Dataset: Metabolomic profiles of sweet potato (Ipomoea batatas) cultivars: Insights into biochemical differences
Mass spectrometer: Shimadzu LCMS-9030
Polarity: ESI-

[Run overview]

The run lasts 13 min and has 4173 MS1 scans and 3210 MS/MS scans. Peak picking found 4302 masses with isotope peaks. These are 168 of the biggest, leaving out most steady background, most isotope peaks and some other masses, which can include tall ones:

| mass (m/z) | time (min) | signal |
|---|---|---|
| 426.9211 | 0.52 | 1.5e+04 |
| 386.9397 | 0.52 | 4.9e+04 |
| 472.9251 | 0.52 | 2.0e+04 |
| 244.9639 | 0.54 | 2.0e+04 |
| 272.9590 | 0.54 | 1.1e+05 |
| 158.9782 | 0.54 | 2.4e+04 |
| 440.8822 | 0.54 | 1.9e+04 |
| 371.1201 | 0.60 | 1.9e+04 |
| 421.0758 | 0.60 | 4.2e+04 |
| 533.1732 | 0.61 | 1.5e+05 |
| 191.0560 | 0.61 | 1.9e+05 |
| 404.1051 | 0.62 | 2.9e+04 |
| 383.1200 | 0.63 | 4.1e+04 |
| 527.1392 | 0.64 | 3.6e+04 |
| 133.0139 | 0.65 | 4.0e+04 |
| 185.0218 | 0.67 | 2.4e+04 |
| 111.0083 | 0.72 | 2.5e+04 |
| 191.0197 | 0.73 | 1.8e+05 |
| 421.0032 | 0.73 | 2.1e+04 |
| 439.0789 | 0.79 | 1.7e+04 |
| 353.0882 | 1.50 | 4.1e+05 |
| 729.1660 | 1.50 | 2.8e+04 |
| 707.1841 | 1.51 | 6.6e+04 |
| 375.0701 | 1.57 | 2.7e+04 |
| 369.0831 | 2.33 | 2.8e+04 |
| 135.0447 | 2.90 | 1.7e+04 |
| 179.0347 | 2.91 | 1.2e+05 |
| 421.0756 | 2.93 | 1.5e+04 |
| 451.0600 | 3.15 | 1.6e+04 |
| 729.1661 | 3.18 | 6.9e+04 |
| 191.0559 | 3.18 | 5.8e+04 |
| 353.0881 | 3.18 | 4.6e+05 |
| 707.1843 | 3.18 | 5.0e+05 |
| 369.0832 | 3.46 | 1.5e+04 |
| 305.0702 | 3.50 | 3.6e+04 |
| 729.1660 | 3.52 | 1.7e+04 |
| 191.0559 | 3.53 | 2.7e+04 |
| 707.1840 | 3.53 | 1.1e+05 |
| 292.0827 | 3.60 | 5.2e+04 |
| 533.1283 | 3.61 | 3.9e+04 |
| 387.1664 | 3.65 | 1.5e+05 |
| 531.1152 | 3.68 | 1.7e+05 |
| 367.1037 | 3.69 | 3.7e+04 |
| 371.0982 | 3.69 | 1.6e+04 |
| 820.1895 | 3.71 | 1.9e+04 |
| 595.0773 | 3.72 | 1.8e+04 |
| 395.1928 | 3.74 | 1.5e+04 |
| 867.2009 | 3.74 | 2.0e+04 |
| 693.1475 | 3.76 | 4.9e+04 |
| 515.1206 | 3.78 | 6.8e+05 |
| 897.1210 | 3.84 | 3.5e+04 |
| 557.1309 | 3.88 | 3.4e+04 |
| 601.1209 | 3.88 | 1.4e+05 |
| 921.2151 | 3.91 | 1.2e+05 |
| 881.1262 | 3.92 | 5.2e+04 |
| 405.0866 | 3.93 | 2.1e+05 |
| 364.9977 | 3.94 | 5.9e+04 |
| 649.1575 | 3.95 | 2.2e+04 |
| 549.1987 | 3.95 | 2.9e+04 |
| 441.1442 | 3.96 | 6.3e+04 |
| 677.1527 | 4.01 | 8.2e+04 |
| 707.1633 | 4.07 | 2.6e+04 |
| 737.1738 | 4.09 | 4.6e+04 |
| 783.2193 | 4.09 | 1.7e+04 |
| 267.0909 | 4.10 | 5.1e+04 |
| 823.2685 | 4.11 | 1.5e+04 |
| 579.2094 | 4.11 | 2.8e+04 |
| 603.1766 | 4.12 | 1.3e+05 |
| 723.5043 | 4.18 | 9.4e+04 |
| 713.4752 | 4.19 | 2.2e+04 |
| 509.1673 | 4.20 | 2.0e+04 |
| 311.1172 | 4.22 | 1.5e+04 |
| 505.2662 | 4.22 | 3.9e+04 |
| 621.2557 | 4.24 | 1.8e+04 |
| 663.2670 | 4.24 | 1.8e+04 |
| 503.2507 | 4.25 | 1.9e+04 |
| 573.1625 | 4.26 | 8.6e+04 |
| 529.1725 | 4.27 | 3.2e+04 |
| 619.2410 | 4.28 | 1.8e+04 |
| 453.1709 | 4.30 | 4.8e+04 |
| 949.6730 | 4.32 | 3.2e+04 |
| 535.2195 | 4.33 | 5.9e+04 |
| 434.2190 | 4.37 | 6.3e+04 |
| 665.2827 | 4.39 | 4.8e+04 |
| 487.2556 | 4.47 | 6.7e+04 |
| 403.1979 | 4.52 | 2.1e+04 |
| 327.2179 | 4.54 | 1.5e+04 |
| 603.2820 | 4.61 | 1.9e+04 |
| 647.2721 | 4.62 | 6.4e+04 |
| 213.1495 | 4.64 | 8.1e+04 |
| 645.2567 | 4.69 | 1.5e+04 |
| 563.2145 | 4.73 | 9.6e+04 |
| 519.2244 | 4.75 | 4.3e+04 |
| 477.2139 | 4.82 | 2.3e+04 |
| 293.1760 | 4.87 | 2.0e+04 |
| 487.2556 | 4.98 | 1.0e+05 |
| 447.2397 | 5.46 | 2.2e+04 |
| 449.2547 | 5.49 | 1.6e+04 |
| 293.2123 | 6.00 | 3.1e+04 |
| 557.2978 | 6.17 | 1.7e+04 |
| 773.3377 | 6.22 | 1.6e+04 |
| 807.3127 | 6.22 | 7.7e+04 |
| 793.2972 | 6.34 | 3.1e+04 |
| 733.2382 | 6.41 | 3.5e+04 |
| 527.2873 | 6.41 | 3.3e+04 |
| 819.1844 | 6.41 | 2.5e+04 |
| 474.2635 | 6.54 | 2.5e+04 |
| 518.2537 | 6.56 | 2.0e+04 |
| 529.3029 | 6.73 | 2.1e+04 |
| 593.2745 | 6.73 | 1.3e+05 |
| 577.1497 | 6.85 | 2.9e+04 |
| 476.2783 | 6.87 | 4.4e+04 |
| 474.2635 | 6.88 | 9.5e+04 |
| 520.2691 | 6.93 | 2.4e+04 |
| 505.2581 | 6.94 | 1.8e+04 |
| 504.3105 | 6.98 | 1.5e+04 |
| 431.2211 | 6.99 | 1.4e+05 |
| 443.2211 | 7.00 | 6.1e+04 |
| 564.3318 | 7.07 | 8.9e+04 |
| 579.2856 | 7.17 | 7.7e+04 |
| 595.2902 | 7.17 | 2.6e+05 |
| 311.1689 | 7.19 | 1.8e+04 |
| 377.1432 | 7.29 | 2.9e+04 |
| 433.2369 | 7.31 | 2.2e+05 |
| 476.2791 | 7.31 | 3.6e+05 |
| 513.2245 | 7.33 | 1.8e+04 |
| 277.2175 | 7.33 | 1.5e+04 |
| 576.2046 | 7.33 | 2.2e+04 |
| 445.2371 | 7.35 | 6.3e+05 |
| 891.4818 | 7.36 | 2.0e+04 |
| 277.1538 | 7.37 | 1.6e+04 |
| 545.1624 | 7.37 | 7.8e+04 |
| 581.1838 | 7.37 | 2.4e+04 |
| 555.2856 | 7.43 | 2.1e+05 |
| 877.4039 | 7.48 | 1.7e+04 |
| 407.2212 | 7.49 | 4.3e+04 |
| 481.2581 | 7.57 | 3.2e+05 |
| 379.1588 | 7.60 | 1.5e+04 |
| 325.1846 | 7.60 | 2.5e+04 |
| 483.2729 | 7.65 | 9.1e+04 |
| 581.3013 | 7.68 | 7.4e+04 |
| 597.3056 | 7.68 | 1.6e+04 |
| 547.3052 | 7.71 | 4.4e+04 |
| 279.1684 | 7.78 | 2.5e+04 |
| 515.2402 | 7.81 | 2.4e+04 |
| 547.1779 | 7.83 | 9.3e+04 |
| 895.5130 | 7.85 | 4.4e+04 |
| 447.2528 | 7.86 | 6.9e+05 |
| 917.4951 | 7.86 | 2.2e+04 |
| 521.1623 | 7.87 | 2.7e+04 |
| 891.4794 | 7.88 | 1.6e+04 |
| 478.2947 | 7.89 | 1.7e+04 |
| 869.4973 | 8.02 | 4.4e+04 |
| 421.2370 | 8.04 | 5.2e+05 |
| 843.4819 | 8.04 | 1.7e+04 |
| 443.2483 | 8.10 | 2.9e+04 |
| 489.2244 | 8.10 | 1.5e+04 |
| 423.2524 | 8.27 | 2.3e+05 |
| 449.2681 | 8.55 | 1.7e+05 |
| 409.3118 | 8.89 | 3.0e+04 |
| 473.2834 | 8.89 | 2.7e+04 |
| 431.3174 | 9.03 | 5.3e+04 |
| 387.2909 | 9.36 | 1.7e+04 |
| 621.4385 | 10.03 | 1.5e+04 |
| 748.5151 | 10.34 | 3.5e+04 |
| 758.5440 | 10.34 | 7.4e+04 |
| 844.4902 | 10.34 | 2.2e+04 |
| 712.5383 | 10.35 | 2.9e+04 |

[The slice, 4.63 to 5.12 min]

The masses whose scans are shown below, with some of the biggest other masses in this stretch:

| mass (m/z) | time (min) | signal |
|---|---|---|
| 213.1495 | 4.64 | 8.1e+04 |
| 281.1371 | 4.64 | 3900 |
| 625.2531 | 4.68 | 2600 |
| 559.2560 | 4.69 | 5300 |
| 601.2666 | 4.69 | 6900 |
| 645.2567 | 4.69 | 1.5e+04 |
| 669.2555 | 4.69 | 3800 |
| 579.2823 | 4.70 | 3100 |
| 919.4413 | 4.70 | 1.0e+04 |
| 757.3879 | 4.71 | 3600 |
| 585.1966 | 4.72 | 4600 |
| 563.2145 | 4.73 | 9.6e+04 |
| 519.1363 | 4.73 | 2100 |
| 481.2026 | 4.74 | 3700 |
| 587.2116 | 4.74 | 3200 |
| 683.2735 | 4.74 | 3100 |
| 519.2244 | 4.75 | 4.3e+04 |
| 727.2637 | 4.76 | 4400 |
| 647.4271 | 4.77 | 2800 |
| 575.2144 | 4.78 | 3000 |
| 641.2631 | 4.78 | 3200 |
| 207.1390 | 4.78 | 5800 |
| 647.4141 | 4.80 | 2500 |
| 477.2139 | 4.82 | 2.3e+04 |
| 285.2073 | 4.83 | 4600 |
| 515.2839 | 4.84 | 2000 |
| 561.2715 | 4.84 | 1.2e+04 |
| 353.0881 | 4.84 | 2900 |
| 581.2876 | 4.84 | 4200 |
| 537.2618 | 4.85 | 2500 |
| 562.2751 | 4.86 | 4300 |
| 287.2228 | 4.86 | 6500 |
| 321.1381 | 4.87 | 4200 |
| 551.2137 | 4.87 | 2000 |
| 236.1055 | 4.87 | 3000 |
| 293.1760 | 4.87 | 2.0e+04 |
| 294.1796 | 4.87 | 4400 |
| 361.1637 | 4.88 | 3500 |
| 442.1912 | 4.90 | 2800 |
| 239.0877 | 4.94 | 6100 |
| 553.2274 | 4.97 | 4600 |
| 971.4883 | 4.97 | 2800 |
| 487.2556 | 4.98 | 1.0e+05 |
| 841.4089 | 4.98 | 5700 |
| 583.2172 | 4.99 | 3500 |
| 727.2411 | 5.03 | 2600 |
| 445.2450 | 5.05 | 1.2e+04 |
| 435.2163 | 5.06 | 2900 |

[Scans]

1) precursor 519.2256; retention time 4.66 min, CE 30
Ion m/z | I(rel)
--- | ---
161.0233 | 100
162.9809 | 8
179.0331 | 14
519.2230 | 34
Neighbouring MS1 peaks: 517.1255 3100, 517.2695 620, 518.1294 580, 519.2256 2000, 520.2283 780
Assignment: Tentative composition C27H35O10-.
Annotated peaks: 161.0233 C9H5O3-; 519.2230 precursor

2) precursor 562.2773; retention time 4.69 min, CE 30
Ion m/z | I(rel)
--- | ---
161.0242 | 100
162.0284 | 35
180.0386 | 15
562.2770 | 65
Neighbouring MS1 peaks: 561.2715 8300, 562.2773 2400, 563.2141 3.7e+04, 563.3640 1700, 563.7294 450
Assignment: Ion formula C30H41O10-; adduct and structure open. What was isolated is the M+1 isotope of that ion.

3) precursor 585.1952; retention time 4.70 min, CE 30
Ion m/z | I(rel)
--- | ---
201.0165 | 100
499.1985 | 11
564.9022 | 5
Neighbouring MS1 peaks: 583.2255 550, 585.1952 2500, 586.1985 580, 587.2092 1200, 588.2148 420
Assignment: Ion C28H34NaO12-, likely [M+Na-2H]- of C28H36O12; structure open. Another ion of the same compound would help confirm this.
Annotated peaks: 201.0165 C9H6NaO4-; 499.1985 C27H31O9- loss of CH3NaO3

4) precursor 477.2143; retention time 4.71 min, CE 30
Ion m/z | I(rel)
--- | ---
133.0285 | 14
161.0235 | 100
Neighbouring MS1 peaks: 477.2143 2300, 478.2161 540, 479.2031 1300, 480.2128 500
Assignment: Ion C25H33O9-, likely [M-H]- of C25H34O9; structure open.
Annotated peaks: 133.0285 C8H5O2-; 161.0235 C9H5O3-

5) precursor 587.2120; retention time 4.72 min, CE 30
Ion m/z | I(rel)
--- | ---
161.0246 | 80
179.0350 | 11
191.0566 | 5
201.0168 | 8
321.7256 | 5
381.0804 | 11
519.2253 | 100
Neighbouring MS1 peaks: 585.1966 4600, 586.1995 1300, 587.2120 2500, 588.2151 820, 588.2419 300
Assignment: Tentative composition C28H36NaO12-. Another ion of the same compound would help confirm this.
Annotated peaks: 161.0246 C9H5O3-; 179.0350 C9H7O4-; 191.0566 C7H11O6-; 201.0168 C9H6NaO4-; 519.2253 C27H35O10- loss of CHNaO2

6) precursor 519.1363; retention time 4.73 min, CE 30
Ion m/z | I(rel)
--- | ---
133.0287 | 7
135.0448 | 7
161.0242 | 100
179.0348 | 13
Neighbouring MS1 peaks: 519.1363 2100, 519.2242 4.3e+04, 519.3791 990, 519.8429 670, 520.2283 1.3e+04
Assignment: Tentative composition C21H27O15-. The spectrum may be mixed.
Annotated peaks: 133.0287 C8H5O2-; 135.0448 C8H7O2-; 161.0242 C9H5O3-; 179.0348 C9H7O4-

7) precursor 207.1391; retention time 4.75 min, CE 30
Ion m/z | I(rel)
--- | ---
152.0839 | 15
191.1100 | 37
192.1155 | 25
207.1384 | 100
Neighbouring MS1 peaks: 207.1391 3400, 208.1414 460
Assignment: Ion C13H19O2-, likely [M-H]- of C13H20O2; structure open.
Possible structures for C13H20O2 [M-H]- (probability): 0.26 3-methyl-4,5-di(propan-2-yl)benzene-1,2-diol, Cc1c(O)c(O)cc(C(C)C)c1C(C)C; 0.08 3-cyclohexyl-2-hydroxy-4,4-dimethylcyclopent-2-en-1-one, CC1(C)CC(=O)C(O)=C1C1CCCCC1; 0.66 none of these
Annotated peaks: 152.0839 C9H12O2-•; 192.1155 C12H16O2-•; 207.1384 precursor

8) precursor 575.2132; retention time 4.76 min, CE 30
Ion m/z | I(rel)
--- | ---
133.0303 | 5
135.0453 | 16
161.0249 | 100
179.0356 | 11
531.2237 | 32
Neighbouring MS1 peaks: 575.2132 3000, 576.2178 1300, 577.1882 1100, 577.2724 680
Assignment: Tentative composition C29H35O12-. Another ion of the same compound would help confirm this.
Annotated peaks: 133.0303 C8H5O2-; 135.0453 C8H7O2-; 161.0249 C9H5O3-; 179.0356 C9H7O4-; 531.2237 C28H35O10- loss of CO2

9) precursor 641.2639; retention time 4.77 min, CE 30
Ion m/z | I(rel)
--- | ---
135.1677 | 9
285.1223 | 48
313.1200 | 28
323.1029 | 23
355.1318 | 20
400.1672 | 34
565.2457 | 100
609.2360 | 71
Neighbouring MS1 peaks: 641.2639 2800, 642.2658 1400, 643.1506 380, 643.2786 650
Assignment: Ion C35H37N4O8-, likely [M-H]- of C35H38N4O8; structure open. Class: Tetrapyrroles and derivatives.
Annotated peaks: 285.1223 C16H17N2O3-; 313.1200 C17H17N2O4-; 323.1029 C18H15N2O4-; 400.1672 C24H22N3O3-; 565.2457 C33H33N4O5- loss of C2H4O3; 609.2360 C34H33N4O7- loss of CH4O

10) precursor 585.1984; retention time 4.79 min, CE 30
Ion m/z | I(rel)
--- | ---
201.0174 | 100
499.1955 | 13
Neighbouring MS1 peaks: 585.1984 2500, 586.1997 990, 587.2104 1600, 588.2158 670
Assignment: Tentative composition C28H34NaO12-. Another ion of the same compound would help confirm this.
Annotated peaks: 201.0174 C9H6NaO4-

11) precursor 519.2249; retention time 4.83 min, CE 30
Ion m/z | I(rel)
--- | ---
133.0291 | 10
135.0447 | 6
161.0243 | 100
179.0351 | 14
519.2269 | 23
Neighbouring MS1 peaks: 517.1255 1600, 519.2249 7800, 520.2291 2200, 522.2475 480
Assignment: Tentative composition C27H35O10-.
Annotated peaks: 133.0291 C8H5O2-; 135.0447 C8H7O2-; 161.0243 C9H5O3-; 179.0351 C9H7O4-; 519.2269 precursor

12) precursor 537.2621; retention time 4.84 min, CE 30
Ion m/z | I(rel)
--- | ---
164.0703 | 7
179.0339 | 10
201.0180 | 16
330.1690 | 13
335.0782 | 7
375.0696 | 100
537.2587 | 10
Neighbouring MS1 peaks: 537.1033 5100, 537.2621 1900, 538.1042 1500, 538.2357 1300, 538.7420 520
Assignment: Tentative composition C30H37N2O7-. A better scan would help confirm this. Much of the strong signal is not assigned to this ion. The spectrum may be mixed.

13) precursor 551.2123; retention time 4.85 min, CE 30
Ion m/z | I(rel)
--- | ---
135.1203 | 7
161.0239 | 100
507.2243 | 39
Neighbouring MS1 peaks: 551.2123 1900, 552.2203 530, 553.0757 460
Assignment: Tentative composition C27H35O12-. A better scan would help confirm this.
Annotated peaks: 161.0239 C9H5O3-; 507.2243 C26H35O10- loss of CO2

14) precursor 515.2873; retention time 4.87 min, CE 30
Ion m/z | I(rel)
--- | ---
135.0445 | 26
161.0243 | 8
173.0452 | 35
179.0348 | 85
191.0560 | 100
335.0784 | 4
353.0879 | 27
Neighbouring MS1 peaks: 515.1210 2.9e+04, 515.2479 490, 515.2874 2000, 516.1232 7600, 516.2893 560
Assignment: Formula candidates: C26H43O10- 0.79. The first would be C26H44O10 as [M-H]-. Under C26H43O10-: assigned product ions: 191.0560 C7H11O6-, 179.0348 C9H7O4-, 173.0452 C7H9O5-, 161.0243 C9H5O3-, 135.0445 C8H7O2-. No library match. The spectrum may be mixed.

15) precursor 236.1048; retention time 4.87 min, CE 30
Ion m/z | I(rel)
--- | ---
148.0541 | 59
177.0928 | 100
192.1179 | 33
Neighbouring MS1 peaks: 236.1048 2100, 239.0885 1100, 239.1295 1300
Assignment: Tentative composition C11H14N3O3-. A better scan would help confirm this.

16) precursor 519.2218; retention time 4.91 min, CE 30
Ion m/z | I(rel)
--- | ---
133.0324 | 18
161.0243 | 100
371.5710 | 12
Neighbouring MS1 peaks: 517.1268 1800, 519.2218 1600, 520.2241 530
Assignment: Tentative composition C27H35O10-. A better scan would help confirm this.
Annotated peaks: 161.0243 C9H5O3-

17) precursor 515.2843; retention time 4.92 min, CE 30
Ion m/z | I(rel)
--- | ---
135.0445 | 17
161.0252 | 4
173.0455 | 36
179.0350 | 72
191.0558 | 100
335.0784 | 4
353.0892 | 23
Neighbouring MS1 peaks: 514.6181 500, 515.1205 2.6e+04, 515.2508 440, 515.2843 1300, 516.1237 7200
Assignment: Formula candidates: C26H43O10- 0.15. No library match. The spectrum may be mixed.

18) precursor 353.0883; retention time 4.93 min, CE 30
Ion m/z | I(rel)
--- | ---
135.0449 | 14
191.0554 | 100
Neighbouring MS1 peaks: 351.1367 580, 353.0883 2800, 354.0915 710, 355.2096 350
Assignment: Ion formula C16H17O9-; adduct and structure open. May be an in-source fragment.
Annotated peaks: 135.0449 C8H7O2-; 191.0554 C7H11O6- loss of C9H6O3

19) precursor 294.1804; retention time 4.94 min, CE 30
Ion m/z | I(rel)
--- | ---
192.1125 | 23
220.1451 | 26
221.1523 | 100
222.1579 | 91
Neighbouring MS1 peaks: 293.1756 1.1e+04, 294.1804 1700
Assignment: Tentative composition C17H25O4-. What was isolated is the M+1 isotope of that ion.

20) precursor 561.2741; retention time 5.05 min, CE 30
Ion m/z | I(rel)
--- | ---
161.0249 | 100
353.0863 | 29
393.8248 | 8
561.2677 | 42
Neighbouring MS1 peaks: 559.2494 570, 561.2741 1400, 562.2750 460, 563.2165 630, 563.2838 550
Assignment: Ion C30H41O10-, likely [M-H]- of C30H42O10; structure open. A better scan would help confirm this.
Annotated peaks: 161.0249 C9H5O3-; 353.0863 C16H17O9-; 561.2677 precursor

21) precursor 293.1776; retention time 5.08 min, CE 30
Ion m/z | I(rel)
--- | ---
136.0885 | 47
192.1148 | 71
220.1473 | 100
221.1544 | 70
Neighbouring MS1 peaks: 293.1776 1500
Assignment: Ion C17H25O4-, likely [M-H]- of C17H26O4; structure open. A better scan would help confirm this.
Annotated peaks: 136.0885 C9H12O-•; 192.1148 C12H16O2-•; 220.1473 C14H20O2-•; 221.1544 C14H21O2- loss of C3H4O2

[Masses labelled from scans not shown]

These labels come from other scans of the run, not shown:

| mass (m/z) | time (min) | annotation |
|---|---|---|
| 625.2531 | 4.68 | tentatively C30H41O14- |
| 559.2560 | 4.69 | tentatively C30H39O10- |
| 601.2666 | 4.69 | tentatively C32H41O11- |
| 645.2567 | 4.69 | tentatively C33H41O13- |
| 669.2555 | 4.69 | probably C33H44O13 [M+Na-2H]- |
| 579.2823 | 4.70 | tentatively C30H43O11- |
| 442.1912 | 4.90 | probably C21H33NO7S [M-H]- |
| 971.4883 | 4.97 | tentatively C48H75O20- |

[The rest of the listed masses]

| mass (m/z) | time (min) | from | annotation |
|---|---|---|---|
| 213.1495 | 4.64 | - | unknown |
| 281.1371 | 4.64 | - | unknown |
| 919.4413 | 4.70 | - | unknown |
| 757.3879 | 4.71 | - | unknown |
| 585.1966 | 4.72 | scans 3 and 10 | probably C28H36O12 [M+Na-2H]- |
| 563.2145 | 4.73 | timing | probably [M-H]- of the molecule that gives 585.1966 (C28H36O12) |
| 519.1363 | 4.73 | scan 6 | tentatively C21H27O15- (the spectrum may be mixed) |
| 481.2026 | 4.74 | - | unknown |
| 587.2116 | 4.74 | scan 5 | tentatively C28H36NaO12- |
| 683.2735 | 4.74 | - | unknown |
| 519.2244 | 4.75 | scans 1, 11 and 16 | tentatively C27H35O10- |
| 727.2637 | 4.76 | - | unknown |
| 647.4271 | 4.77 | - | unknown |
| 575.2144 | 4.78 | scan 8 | tentatively C29H35O12- |
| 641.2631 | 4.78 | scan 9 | probably C35H38N4O8 [M-H]- |
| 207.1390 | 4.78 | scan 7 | probably C13H20O2 [M-H]- |
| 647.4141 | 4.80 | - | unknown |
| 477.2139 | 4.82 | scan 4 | probably C25H34O9 [M-H]- |
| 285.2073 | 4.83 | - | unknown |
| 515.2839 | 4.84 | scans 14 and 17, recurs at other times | unknown (perhaps background, or a peak's tail) |
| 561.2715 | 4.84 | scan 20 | probably C30H42O10 [M-H]- |
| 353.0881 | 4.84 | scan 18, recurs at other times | C16H17O9- (perhaps background, or a peak's tail) |
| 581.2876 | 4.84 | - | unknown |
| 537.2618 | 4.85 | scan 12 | tentatively C30H37N2O7- (the spectrum may be mixed) |
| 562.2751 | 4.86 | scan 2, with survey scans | probably an isotope peak of 561.2715 |
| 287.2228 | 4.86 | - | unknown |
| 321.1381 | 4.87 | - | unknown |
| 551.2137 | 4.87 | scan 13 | tentatively C27H35O12- |
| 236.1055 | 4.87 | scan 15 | tentatively C11H14N3O3- |
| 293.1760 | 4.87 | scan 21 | probably C17H26O4 [M-H]- |
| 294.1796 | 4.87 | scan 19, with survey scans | probably an isotope peak of 293.1760 |
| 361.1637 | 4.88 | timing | probably [M-H+HCOONa]- of the molecule that gives 293.1760 (C17H26O4) |
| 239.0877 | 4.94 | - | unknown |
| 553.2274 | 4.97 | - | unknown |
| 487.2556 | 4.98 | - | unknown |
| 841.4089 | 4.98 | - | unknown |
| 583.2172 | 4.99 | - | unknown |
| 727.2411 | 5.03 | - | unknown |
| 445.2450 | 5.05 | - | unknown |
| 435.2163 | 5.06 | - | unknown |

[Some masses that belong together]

- At 4.72 min, 2 masses probably come from one molecule, C28H36O12: 585.1966 [M+Na-2H]- and 563.2145 [M-H]-.
- At 4.87 min, 2 masses probably come from one molecule, C17H26O4: 293.1760 [M-H]- and 361.1637 [M-H+HCOONa]-.